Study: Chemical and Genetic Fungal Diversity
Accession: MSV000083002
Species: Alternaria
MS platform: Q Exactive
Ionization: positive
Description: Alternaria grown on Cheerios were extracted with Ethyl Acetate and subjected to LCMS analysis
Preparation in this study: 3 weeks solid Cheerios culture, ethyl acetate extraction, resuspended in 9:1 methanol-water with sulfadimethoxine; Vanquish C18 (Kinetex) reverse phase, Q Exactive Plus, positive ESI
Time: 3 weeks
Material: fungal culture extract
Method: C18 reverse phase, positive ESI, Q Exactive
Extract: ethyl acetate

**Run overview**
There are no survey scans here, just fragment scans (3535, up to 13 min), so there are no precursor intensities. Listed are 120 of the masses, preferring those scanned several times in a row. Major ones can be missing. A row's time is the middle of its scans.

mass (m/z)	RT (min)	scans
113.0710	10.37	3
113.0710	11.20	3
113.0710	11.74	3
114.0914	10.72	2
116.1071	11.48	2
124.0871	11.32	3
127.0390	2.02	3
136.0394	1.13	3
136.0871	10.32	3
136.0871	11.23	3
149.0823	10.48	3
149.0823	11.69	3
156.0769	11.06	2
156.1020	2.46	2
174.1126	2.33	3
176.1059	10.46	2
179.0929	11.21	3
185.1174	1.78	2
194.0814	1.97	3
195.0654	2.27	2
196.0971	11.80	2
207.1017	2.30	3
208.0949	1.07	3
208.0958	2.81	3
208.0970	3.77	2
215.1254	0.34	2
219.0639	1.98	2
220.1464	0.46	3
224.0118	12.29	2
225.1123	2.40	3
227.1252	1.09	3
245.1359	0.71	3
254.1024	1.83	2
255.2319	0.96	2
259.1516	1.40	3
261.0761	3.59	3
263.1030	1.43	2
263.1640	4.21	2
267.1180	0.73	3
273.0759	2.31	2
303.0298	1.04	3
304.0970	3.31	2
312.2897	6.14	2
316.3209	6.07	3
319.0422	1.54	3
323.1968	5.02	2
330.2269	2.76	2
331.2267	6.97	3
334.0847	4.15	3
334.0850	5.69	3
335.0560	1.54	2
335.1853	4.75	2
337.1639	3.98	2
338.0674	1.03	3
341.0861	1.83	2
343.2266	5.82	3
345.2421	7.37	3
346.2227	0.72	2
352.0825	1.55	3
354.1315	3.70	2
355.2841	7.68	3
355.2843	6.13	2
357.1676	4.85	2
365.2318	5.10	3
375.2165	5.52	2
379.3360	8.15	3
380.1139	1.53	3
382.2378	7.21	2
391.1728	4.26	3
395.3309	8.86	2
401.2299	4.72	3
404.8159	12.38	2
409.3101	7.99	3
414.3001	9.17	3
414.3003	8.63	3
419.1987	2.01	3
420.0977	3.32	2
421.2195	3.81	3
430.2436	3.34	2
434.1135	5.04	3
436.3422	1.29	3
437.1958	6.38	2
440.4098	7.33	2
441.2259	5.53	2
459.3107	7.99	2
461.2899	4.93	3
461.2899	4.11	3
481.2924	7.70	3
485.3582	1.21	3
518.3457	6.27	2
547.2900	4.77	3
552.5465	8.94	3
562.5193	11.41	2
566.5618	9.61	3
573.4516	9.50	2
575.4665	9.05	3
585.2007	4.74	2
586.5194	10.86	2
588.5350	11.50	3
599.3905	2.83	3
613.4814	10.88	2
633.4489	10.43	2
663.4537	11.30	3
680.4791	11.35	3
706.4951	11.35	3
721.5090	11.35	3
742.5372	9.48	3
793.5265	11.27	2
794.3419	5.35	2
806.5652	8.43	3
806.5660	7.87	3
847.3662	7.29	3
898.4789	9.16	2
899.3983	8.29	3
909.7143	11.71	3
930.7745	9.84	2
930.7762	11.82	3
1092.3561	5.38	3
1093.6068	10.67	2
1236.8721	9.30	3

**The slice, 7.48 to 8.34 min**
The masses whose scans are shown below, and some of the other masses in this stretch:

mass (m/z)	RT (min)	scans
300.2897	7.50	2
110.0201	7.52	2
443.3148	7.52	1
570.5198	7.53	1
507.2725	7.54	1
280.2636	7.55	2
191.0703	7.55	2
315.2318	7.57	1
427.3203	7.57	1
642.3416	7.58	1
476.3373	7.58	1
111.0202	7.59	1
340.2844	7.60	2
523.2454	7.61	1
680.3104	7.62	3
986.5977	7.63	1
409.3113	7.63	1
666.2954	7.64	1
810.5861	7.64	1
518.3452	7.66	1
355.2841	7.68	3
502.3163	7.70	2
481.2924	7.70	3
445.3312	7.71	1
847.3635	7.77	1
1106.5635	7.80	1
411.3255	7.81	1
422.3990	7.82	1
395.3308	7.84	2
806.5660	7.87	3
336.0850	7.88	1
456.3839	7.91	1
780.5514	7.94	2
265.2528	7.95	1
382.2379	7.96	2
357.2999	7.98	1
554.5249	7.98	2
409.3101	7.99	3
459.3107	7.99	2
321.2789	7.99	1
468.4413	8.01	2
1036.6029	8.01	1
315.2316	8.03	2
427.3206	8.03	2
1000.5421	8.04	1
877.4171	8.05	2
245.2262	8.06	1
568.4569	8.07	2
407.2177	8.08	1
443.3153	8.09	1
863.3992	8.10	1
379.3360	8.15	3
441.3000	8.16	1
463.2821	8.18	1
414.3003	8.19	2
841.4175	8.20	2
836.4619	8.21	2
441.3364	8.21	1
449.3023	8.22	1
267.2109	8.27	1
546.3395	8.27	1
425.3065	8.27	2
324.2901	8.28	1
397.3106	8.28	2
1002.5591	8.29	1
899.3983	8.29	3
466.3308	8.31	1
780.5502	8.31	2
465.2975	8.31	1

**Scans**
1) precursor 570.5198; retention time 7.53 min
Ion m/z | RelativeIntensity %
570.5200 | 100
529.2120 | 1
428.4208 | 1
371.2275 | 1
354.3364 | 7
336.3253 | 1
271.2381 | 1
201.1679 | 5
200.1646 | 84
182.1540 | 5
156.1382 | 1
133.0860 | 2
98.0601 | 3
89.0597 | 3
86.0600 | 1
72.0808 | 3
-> Formula candidates: C33H68N3O4+ 0.21. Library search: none.

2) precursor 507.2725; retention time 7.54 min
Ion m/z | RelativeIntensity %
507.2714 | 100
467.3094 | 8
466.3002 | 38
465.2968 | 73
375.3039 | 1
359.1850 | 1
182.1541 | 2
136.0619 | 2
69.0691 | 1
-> Ion formula C29H40NaO6+; adduct and structure open. Another ion of the same compound would help confirm this. Much of the strong signal is not assigned to this ion.

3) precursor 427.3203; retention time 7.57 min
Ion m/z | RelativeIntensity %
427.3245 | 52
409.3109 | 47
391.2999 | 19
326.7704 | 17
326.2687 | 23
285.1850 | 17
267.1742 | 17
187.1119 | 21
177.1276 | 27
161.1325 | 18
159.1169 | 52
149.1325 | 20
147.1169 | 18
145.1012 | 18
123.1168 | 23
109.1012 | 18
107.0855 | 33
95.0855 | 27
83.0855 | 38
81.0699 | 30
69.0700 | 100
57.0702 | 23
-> Mass differences fit H2O to 409.3109, 2 H2O to 391.2999. By mass alone: 161.1325 C12H17+, 159.1169 C12H15+, 149.1325 C11H17+, 147.1169 C11H15+, 145.1012 C11H13+, 123.1168 C9H15+, 109.1012 C8H13+, 107.0855 C8H11+, 95.0855 C7H11+, 83.0855 C6H11+, 81.0699 C6H9+, 69.0700 C5H9+, 57.0702 C4H9+. Formula: undetermined. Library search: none.

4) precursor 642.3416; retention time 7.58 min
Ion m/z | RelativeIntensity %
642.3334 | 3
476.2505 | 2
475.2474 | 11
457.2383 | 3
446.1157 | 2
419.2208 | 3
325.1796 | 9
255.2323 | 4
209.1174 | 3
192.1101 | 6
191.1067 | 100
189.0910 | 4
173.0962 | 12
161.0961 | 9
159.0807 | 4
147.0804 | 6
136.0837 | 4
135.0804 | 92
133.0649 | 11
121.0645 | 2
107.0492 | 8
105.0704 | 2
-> Likely CC(C)(c1ccc(OCC(O)COc2ccc(C(C)(C)c3ccc(OCC4CO4)cc3)cc2)cc1)c1ccc(OCC2CO2)cc1 (C39H44O7, [M+NH4]+). Class: Benzene and substituted derivatives.
Ranked candidates for C39H44O7 [M+NH4]+:
- CC(C)(c1ccc(OCC(O)COc2ccc(C(C)(C)c3ccc(OCC4CO4)cc3)cc2)cc1)c1ccc(OCC2CO2)cc1 (0.70)
- something else (0.30)
Peaks:
- 475.2474: C30H35O5+
- 325.1796: C21H25O3+
- 191.1067: C12H15O2+
- 173.0962: C12H13O+
- 161.0961: C11H13O+
- 147.0804: C10H11O+
- 135.0804: C9H11O+
- 133.0649: C9H9O+
- 107.0492: C7H7O+

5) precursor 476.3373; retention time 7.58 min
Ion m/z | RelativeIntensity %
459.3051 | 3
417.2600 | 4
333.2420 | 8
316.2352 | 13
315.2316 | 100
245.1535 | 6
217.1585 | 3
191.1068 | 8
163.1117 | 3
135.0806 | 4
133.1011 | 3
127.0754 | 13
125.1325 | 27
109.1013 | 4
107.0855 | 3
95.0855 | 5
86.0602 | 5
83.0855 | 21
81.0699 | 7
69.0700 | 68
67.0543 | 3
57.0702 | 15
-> Tentatively Chaxine B, CC(C)C(C)C=CC(C)C1CCC2C(=CC(=O)OC3(C)CCC(O)CC3=O)C(=O)CCC21C or a related isomer (C28H42O5, [M+NH4]+).
Ranked candidates for C28H42O5 [M+NH4]+:
- Chaxine B, CC(C)C(C)C=CC(C)C1CCC2C(=CC(=O)OC3(C)CCC(O)CC3=O)C(=O)CCC21C (0.33)
- CC(C)C(C)C=CC(C)C1CCC2C(=CC(=O)OC3CCC(C)(O)C(=O)C3)C(=O)CCC21C (0.14)
- something else (0.53)
Peaks:
- 333.2420: C21H33O3+
- 315.2316: C21H31O2+
- 245.1535: C16H21O2+
- 191.1068: C12H15O2+
- 135.0806: C9H11O+
- 127.0754: C7H11O2+
- 125.1325: C9H17+
- 95.0855: C7H11+
- 83.0855: C6H11+
- 81.0699: C6H9+
- 69.0700: C5H9+
- 57.0702: C4H9+

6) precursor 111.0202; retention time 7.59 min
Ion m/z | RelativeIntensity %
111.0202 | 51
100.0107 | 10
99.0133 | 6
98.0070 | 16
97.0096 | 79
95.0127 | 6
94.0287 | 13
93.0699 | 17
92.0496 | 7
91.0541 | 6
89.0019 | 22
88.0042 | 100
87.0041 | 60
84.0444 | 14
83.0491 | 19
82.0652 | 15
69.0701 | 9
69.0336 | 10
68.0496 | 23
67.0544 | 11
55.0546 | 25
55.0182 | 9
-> By mass alone: 55.0182 C3H3O+. Formula: undetermined. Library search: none.

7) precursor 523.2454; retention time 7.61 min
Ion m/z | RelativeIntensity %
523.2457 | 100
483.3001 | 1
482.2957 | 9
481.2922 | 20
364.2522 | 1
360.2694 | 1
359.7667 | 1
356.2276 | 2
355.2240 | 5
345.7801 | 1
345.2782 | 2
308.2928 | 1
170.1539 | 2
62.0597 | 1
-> Ion formula C29H40KO6+; adduct and structure open. Another ion of the same compound would help confirm this.

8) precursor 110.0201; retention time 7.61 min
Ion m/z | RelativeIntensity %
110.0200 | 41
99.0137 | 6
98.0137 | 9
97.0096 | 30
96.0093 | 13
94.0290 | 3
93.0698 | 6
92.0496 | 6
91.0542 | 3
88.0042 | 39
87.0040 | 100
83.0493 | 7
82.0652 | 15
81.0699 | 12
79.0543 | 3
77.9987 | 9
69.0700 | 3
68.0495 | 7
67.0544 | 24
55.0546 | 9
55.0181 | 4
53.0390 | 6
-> Likely inorganic or metal-containing ion. A better scan would help confirm this.

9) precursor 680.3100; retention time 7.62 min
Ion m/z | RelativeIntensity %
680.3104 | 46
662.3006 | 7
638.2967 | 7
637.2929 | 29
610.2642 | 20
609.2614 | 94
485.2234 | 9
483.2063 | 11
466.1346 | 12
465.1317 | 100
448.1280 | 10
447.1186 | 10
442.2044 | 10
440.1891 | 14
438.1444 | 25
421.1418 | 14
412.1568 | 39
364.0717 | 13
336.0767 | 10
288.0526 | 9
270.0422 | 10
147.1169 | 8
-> By mass alone: 147.1169 C11H15+. Formula: undetermined. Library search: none.

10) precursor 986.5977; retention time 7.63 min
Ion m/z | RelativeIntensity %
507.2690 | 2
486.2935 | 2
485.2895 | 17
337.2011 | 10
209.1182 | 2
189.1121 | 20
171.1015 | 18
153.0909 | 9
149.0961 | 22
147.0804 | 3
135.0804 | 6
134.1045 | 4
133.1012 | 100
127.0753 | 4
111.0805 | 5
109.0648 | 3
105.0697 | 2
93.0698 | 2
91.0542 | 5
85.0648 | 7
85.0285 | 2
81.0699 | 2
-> Likely CCCc1ccc(C2OC(C(O)CO)C3OC(c4ccc(CCC)cc4)OC(CCC)C3O2)cc1 (C29H40O6, [2M+NH4]+). Class: Benzene and substituted derivatives. Another ion of the same compound would help confirm this.
Peaks:
- 485.2895: C29H41O6+
- 337.2011: C19H29O5+
- 189.1121: C9H17O4+
- 171.1015: C9H15O3+
- 153.0909: C9H13O2+
- 149.0961: C10H13O+
- 135.0804: C9H11O+
- 133.1012: C10H13+
- 111.0805: C7H11O+
- 91.0542: C7H7+ benzyl/tropylium
- 85.0648: C5H9O+

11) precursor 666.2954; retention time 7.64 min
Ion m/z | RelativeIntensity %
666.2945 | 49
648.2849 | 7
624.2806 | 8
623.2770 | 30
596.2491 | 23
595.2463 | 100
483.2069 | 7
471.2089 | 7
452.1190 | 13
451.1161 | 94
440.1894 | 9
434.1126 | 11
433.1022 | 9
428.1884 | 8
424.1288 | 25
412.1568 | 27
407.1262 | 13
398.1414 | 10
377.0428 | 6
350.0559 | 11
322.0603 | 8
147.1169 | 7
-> By mass alone: 147.1169 C11H15+. Formula: undetermined. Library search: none.

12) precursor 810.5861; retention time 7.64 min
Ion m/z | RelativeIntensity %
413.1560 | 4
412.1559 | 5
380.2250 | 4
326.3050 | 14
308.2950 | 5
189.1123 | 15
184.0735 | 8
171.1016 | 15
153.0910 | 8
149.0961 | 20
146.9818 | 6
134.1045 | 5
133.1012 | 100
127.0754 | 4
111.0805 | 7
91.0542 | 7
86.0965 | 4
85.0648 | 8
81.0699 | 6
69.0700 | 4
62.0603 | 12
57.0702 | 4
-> By mass alone: 171.1016 C9H15O3+, 149.0961 C10H13O+, 133.1012 C10H13+, 111.0805 C7H11O+, 91.0542 C7H7+, 85.0648 C5H9O+, 81.0699 C6H9+, 62.0603 C2H8NO+. Formula: undetermined. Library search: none.

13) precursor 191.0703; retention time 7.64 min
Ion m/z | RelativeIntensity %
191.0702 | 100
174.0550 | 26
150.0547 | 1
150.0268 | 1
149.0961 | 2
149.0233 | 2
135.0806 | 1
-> Reads as calcium adduct ion (CaC5H15N2O3+). A better scan would help confirm this.

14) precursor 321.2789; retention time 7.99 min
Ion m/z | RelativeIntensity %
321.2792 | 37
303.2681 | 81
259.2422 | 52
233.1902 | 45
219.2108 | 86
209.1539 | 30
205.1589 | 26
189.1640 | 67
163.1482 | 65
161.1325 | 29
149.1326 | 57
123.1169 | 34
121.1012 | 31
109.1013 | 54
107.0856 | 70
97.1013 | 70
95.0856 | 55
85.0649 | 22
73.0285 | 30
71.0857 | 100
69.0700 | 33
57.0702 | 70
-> Ion formula C21H37O2+; adduct and structure open.
Peaks:
- 321.2792: C21H37O2+ precursor
- 303.2681: C21H35O+ (loss of H2O)
- 259.2422: C19H31+ (loss of C2H6O2)
- 233.1902: C16H25O+ (loss of C5H12O)
- 219.2108: C16H27+
- 209.1539: C13H21O2+
- 205.1589: C14H21O+
- 189.1640: C14H21+
- 163.1482: C12H19+
- 161.1325: C12H17+
- 149.1326: C11H17+
- 123.1169: C9H15+
- 121.1012: C9H13+
- 109.1013: C8H13+
- 107.0856: C8H11+
- 97.1013: C7H13+
- 95.0856: C7H11+
- 85.0649: C5H9O+
- 73.0285: C3H5O2+
- 71.0857: C5H11+
- 69.0700: C5H9+
- 57.0702: C4H9+

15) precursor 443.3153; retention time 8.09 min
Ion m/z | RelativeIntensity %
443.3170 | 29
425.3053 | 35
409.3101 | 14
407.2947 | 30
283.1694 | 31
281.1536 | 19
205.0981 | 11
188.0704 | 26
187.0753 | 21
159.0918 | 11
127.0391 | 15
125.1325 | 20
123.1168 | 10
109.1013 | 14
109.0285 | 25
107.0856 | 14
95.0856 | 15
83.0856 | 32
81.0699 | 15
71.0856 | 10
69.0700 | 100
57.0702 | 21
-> Ion formula C28H43O4+; adduct and structure open.
Peaks:
- 443.3170: C28H43O4+ precursor
- 425.3053: C28H41O3+ (loss of H2O)
- 407.2947: C28H39O2+ (loss of 2 H2O)
- 283.1694: C19H23O2+
- 187.0753: C12H11O2+
- 127.0391: C6H7O3+
- 125.1325: C9H17+
- 123.1168: C9H15+
- 109.1013: C8H13+
- 109.0285: C6H5O2+
- 107.0856: C8H11+
- 95.0856: C7H11+
- 83.0856: C6H11+
- 81.0699: C6H9+
- 71.0856: C5H11+
- 69.0700: C5H9+
- 57.0702: C4H9+

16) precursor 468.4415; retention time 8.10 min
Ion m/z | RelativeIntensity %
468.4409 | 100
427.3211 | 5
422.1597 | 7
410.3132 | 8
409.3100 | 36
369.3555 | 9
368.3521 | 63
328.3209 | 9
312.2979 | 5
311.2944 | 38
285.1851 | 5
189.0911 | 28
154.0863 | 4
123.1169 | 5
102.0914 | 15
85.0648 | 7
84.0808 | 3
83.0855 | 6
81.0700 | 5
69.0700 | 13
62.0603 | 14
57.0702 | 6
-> Ion C29H58NO3+, likely [M+H]+ of C29H57NO3; structure open.
Ranked candidates for C29H57NO3 [M+H]+:
- CCCCCCCCCCCCCCCCCC(=O)OCCN1C(C)(C)CC(O)CC1(C)C (0.49)
- something else (0.51)
Peaks:
- 468.4409: C29H58NO3+ precursor
- 368.3521: C23H46NO2+
- 328.3209: C20H42NO2+
- 311.2944: C20H39O2+
- 154.0863: C8H12NO2+
- 123.1169: C9H15+
- 102.0914: C5H12NO+
- 85.0648: C5H9O+
- 84.0808: C5H10N+
- 83.0855: C6H11+
- 81.0700: C6H9+
- 69.0700: C5H9+
- 62.0603: C2H8NO+
- 57.0702: C4H9+

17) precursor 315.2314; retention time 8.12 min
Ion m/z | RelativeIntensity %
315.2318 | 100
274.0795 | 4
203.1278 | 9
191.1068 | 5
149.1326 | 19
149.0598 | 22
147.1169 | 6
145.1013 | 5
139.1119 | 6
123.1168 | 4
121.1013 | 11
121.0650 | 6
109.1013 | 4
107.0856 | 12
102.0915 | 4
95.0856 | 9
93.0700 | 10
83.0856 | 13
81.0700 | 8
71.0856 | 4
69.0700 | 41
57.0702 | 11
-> Ion formula C21H31O2+; adduct and structure open.
Peaks:
- 315.2318: C21H31O2+ precursor
- 191.1068: C12H15O2+
- 149.1326: C11H17+
- 149.0598: C9H9O2+
- 147.1169: C11H15+
- 145.1013: C11H13+
- 139.1119: C9H15O+
- 123.1168: C9H15+
- 121.1013: C9H13+
- 121.0650: C8H9O+
- 109.1013: C8H13+
- 107.0856: C8H11+
- 95.0856: C7H11+
- 93.0700: C7H9+
- 83.0856: C6H11+
- 81.0700: C6H9+
- 71.0856: C5H11+
- 69.0700: C5H9+
- 57.0702: C4H9+

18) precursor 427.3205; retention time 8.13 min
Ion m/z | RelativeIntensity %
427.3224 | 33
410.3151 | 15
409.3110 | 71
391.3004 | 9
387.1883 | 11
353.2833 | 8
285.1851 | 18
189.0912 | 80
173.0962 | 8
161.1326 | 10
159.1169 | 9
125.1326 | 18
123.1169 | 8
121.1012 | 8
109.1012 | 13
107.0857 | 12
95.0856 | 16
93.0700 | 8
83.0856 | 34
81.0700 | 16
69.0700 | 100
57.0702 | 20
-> Ion formula C28H43O3+; adduct and structure open. Class: Steroids and steroid derivatives.
Peaks:
- 427.3224: C28H43O3+ precursor
- 409.3110: C28H41O2+ (loss of H2O)
- 391.3004: C28H39O+ (loss of 2 H2O)
- 353.2833: C25H37O+ (loss of C3H6O2)
- 285.1851: C19H25O2+
- 189.0912: C12H13O2+
- 173.0962: C12H13O+
- 161.1326: C12H17+
- 159.1169: C12H15+
- 125.1326: C9H17+
- 123.1169: C9H15+
- 121.1012: C9H13+
- 109.1012: C8H13+
- 107.0857: C8H11+
- 95.0856: C7H11+
- 93.0700: C7H9+
- 83.0856: C6H11+
- 81.0700: C6H9+
- 69.0700: C5H9+
- 57.0702: C4H9+

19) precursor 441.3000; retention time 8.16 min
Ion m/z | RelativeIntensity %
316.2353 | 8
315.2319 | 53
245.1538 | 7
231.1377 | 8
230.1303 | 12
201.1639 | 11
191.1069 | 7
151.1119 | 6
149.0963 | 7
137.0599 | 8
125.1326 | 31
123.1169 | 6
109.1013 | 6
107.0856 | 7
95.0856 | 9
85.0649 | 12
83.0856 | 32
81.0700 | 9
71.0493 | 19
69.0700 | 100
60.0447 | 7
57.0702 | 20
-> Ion formula C28H41O4+; adduct and structure open.
Peaks:
- 315.2319: C21H31O2+
- 245.1538: C16H21O2+
- 231.1377: C15H19O2+
- 230.1303: C15H18O2+•
- 201.1639: C15H21+
- 191.1069: C12H15O2+
- 151.1119: C10H15O+
- 149.0963: C10H13O+
- 137.0599: C8H9O2+
- 125.1326: C9H17+
- 123.1169: C9H15+
- 109.1013: C8H13+
- 107.0856: C8H11+
- 95.0856: C7H11+
- 85.0649: C5H9O+
- 83.0856: C6H11+
- 81.0700: C6H9+
- 71.0493: C4H7O+
- 69.0700: C5H9+
- 57.0702: C4H9+

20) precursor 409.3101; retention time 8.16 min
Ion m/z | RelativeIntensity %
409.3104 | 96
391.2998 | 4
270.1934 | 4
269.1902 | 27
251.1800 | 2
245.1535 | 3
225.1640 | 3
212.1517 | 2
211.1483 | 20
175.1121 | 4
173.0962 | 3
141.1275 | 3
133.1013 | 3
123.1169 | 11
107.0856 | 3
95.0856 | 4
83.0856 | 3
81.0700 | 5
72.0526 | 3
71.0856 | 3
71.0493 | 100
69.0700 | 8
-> Ion formula C28H41O2+; adduct and structure open.
Peaks:
- 409.3104: C28H41O2+ precursor
- 391.2998: C28H39O+ (loss of H2O)
- 269.1902: C19H25O+
- 211.1483: C16H19+
- 123.1169: C9H15+
- 95.0856: C7H11+
- 81.0700: C6H9+
- 71.0493: C4H7O+
- 69.0700: C5H9+

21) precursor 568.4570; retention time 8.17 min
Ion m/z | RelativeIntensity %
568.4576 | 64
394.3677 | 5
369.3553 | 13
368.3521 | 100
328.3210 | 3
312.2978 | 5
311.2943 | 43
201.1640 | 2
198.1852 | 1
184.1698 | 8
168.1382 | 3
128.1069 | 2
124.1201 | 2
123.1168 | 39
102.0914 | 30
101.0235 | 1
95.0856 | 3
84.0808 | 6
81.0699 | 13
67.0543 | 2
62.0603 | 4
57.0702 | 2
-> Ion C33H62NO6+, likely [M+H]+ of C33H61NO6; structure open. Class: Fatty Acyls.
Ranked candidates for C33H61NO6 [M+H]+:
- CCCCCCCCCCCCCCCCCC(=O)OCCN1C(C)(C)CC(OC(=O)CCC(=O)O)CC1(C)C (in silico) (0.22)
- something else (0.78)
Peaks:
- 568.4576: C33H62NO6+ precursor
- 394.3677: C25H48NO2+
- 368.3521: C23H46NO2+
- 311.2943: C20H39O2+
- 184.1698: C11H22NO+
- 123.1168: C9H15+
- 102.0914: C5H12NO+
- 84.0808: C5H10N+
- 81.0699: C6H9+
- 62.0603: C2H8NO+

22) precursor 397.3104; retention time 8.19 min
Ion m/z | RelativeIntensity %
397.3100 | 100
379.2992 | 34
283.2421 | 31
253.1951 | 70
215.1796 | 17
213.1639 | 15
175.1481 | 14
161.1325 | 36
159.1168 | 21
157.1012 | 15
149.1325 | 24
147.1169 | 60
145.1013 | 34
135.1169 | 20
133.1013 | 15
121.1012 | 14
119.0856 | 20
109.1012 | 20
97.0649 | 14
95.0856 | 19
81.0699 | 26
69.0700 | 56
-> Ion formula C27H41O2+; adduct and structure open.
Peaks:
- 397.3100: C27H41O2+ precursor
- 379.2992: C27H39O+ (loss of H2O)
- 283.2421: C21H31+
- 253.1951: C19H25+
- 215.1796: C16H23+
- 213.1639: C16H21+
- 175.1481: C13H19+
- 161.1325: C12H17+
- 159.1168: C12H15+
- 157.1012: C12H13+
- 149.1325: C11H17+
- 147.1169: C11H15+
- 145.1013: C11H13+
- 135.1169: C10H15+
- 133.1013: C10H13+
- 121.1012: C9H13+
- 119.0856: C9H11+
- 109.1012: C8H13+
- 97.0649: C6H9O+
- 95.0856: C7H11+
- 81.0699: C6H9+
- 69.0700: C5H9+

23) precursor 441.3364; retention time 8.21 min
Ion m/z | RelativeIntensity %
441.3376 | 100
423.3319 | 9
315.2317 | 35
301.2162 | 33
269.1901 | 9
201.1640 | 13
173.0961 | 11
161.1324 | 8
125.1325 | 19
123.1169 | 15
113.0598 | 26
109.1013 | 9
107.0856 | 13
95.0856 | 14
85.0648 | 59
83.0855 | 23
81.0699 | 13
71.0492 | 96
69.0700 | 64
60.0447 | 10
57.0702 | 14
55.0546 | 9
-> Ion formula C29H45O3+; adduct and structure open.
Peaks:
- 441.3376: C29H45O3+ precursor
- 315.2317: C21H31O2+
- 301.2162: C20H29O2+
- 269.1901: C19H25O+
- 201.1640: C15H21+
- 173.0961: C12H13O+
- 161.1324: C12H17+
- 125.1325: C9H17+
- 123.1169: C9H15+
- 113.0598: C6H9O2+
- 109.1013: C8H13+
- 107.0856: C8H11+
- 95.0856: C7H11+
- 85.0648: C5H9O+
- 83.0855: C6H11+
- 81.0699: C6H9+
- 71.0492: C4H7O+
- 69.0700: C5H9+
- 57.0702: C4H9+
- 55.0546: C4H7+

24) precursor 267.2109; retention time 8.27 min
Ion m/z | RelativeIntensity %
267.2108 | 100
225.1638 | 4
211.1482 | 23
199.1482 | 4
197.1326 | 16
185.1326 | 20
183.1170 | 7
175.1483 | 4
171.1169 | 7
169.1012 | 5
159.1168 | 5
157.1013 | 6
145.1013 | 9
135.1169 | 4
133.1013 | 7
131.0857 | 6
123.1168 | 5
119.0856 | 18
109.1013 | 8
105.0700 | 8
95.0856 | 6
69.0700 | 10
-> Ion formula C20H27+; adduct and structure open.
Peaks:
- 267.2108: C20H27+ precursor
- 225.1638: C17H21+ (loss of C3H6)
- 211.1482: C16H19+ (loss of C4H8)
- 199.1482: C15H19+ (loss of C5H8)
- 197.1326: C15H17+ (loss of C5H10)
- 185.1326: C14H17+ (loss of C6H10)
- 183.1170: C14H15+ (loss of C6H12)
- 175.1483: C13H19+ (loss of C7H8)
- 171.1169: C13H15+ (loss of C7H12)
- 169.1012: C13H13+ (loss of C7H14)
- 159.1168: C12H15+
- 157.1013: C12H13+
- 145.1013: C11H13+
- 135.1169: C10H15+
- 133.1013: C10H13+
- 131.0857: C10H11+
- 123.1168: C9H15+
- 119.0856: C9H11+
- 109.1013: C8H13+
- 105.0700: C8H9+
- 95.0856: C7H11+
- 69.0700: C5H9+

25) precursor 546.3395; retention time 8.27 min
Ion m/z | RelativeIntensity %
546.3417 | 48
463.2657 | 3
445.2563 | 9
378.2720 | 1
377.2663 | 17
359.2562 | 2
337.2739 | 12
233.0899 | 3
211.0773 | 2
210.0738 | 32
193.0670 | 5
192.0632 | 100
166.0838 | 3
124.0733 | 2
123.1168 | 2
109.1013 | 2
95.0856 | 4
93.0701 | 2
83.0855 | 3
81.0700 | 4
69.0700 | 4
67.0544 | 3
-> Ion C29H49NNaO7+, likely [M+Na]+ of C29H49NO7; structure open.
Peaks:
- 546.3417: C29H49NNaO7+ precursor
- 445.2563: C24H38NaO6+
- 377.2663: C21H38NaO4+
- 337.2739: C21H37O3+
- 210.0738: C8H13NNaO4+
- 192.0632: C8H11NNaO3+
- 95.0856: C7H11+
- 81.0700: C6H9+

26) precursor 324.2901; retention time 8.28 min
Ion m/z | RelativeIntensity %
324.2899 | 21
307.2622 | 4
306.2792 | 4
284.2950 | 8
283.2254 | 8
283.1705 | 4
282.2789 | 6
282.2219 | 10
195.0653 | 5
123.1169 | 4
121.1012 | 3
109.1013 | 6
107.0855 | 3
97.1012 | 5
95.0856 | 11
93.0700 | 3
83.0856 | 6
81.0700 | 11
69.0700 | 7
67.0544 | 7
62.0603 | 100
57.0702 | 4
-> Lipid: NAE 18:2 (C20H37NO2, [M+H]+).
Peaks:
- 324.2899: C20H38NO2+ precursor
- 307.2622: C20H35O2+ (loss of NH3)
- 306.2792: C20H36NO+ (loss of H2O)
- 282.2789: C18H36NO+ (loss of C2H2O)
- 109.1013: C8H13+
- 97.1012: C7H13+
- 95.0856: C7H11+
- 83.0856: C6H11+
- 81.0700: C6H9+
- 69.0700: C5H9+
- 67.0544: C5H7+
- 62.0603: C2H8NO+

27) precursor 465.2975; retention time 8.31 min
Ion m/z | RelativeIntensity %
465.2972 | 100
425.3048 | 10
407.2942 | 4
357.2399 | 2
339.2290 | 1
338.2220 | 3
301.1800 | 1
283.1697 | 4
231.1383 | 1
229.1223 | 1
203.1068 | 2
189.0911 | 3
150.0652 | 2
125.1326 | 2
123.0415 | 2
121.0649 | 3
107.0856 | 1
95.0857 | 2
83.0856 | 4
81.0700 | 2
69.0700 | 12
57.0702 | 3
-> Ion C28H42NaO4+, likely [M+Na]+ of C28H42O4; structure open.
Peaks:
- 465.2972: C28H42NaO4+ precursor
- 425.3048: C28H41O3+ (loss of HNaO)
- 407.2942: C28H39O2+
- 357.2399: C21H34NaO3+
- 339.2290: C21H32NaO2+
- 338.2220: C21H31NaO2+•
- 301.1800: C19H25O3+
- 283.1697: C19H23O2+
- 231.1383: C15H19O2+
- 229.1223: C15H17O2+
- 203.1068: C13H15O2+
- 189.0911: C12H13O2+
- 125.1326: C9H17+
- 123.0415: C5H8NaO2+
- 121.0649: C8H9O+
- 107.0856: C8H11+
- 95.0857: C7H11+
- 83.0856: C6H11+
- 81.0700: C6H9+
- 69.0700: C5H9+
- 57.0702: C4H9+

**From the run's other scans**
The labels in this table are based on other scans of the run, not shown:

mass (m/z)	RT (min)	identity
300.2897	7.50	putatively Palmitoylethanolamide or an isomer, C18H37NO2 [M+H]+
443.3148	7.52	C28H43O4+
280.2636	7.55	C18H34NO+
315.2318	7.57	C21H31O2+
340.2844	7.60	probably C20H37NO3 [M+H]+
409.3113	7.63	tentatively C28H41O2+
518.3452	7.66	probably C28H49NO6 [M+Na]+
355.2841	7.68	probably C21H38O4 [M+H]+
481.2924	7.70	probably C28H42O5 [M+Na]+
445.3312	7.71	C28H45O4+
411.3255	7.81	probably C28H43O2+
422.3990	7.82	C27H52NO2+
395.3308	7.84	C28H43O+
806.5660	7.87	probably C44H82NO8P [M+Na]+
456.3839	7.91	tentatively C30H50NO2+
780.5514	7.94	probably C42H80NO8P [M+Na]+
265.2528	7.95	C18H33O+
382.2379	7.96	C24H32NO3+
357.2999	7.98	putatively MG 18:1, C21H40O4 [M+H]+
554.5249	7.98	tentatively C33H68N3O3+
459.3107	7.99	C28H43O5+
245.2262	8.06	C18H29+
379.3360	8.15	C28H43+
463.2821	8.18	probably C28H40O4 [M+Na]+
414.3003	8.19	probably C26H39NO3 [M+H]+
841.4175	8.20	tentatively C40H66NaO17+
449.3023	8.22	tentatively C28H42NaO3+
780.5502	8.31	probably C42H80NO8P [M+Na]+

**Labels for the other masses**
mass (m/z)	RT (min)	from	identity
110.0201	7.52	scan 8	probably an inorganic or metal-containing ion
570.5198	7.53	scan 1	unlabelled
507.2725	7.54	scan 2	probably C29H40NaO6+ (the spectrum may be mixed)
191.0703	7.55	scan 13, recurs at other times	probably a calcium adduct ion (perhaps background, or a peak's tail)
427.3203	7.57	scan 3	unlabelled
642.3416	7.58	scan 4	likely CC(C)(c1ccc(OCC(O)COc2ccc(C(C)(C)c3ccc(OCC4CO4)cc3)cc2)cc1)c1ccc(OCC2CO2)cc1, C39H44O7 [M+NH4]+, usually a lab contaminant
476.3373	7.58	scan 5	tentatively Chaxine B or an isomer, C28H42O5 [M+NH4]+
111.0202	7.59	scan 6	unlabelled
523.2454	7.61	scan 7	probably C29H40KO6+
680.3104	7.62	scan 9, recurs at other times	unlabelled (perhaps background, or a peak's tail)
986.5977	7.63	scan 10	likely CCCc1ccc(C2OC(C(O)CO)C3OC(c4ccc(CCC)cc4)OC(CCC)C3O2)cc1, C29H40O6 [2M+NH4]+
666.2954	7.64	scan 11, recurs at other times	unlabelled (perhaps background, or a peak's tail)
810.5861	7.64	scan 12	unlabelled
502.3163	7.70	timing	probably [M+NH4]+ of the molecule that gives 986.5977 (C29H40O6)
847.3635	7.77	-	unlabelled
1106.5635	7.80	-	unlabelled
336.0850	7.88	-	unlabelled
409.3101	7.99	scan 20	C28H41O2+
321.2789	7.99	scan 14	C21H37O2+
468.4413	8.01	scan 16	probably C29H57NO3 [M+H]+
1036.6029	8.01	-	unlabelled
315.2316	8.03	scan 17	C21H31O2+
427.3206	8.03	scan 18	C28H43O3+
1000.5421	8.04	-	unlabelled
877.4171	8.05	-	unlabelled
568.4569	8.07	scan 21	probably C33H61NO6 [M+H]+
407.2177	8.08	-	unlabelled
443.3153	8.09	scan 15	C28H43O4+
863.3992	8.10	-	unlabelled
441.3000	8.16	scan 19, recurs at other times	C28H41O4+ (perhaps background, or a peak's tail)
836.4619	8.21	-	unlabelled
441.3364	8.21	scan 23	C29H45O3+
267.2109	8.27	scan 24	C20H27+
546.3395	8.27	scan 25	probably C29H49NO7 [M+Na]+
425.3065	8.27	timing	probably [M+H-H2O]+ of the molecule that gives 465.2975 (C28H42O4)
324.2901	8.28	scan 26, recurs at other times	NAE 18:2, C20H37NO2 [M+H]+ (perhaps background, or a peak's tail)
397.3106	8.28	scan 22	C27H41O2+
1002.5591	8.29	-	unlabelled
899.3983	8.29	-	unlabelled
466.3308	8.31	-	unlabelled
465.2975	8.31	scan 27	probably C28H42O4 [M+Na]+

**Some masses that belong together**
- At 7.63 min, 2 masses probably come from one molecule, likely CCCc1ccc(C2OC(C(O)CO)C3OC(c4ccc(CCC)cc4)OC(CCC)C3O2)cc1 (C29H40O6): 986.5977 [2M+NH4]+ and 502.3163 [M+NH4]+.
- At 8.31 min, 2 masses probably come from one molecule, C28H42O4: 465.2975 [M+Na]+ and 425.3065 [M+H-H2O]+.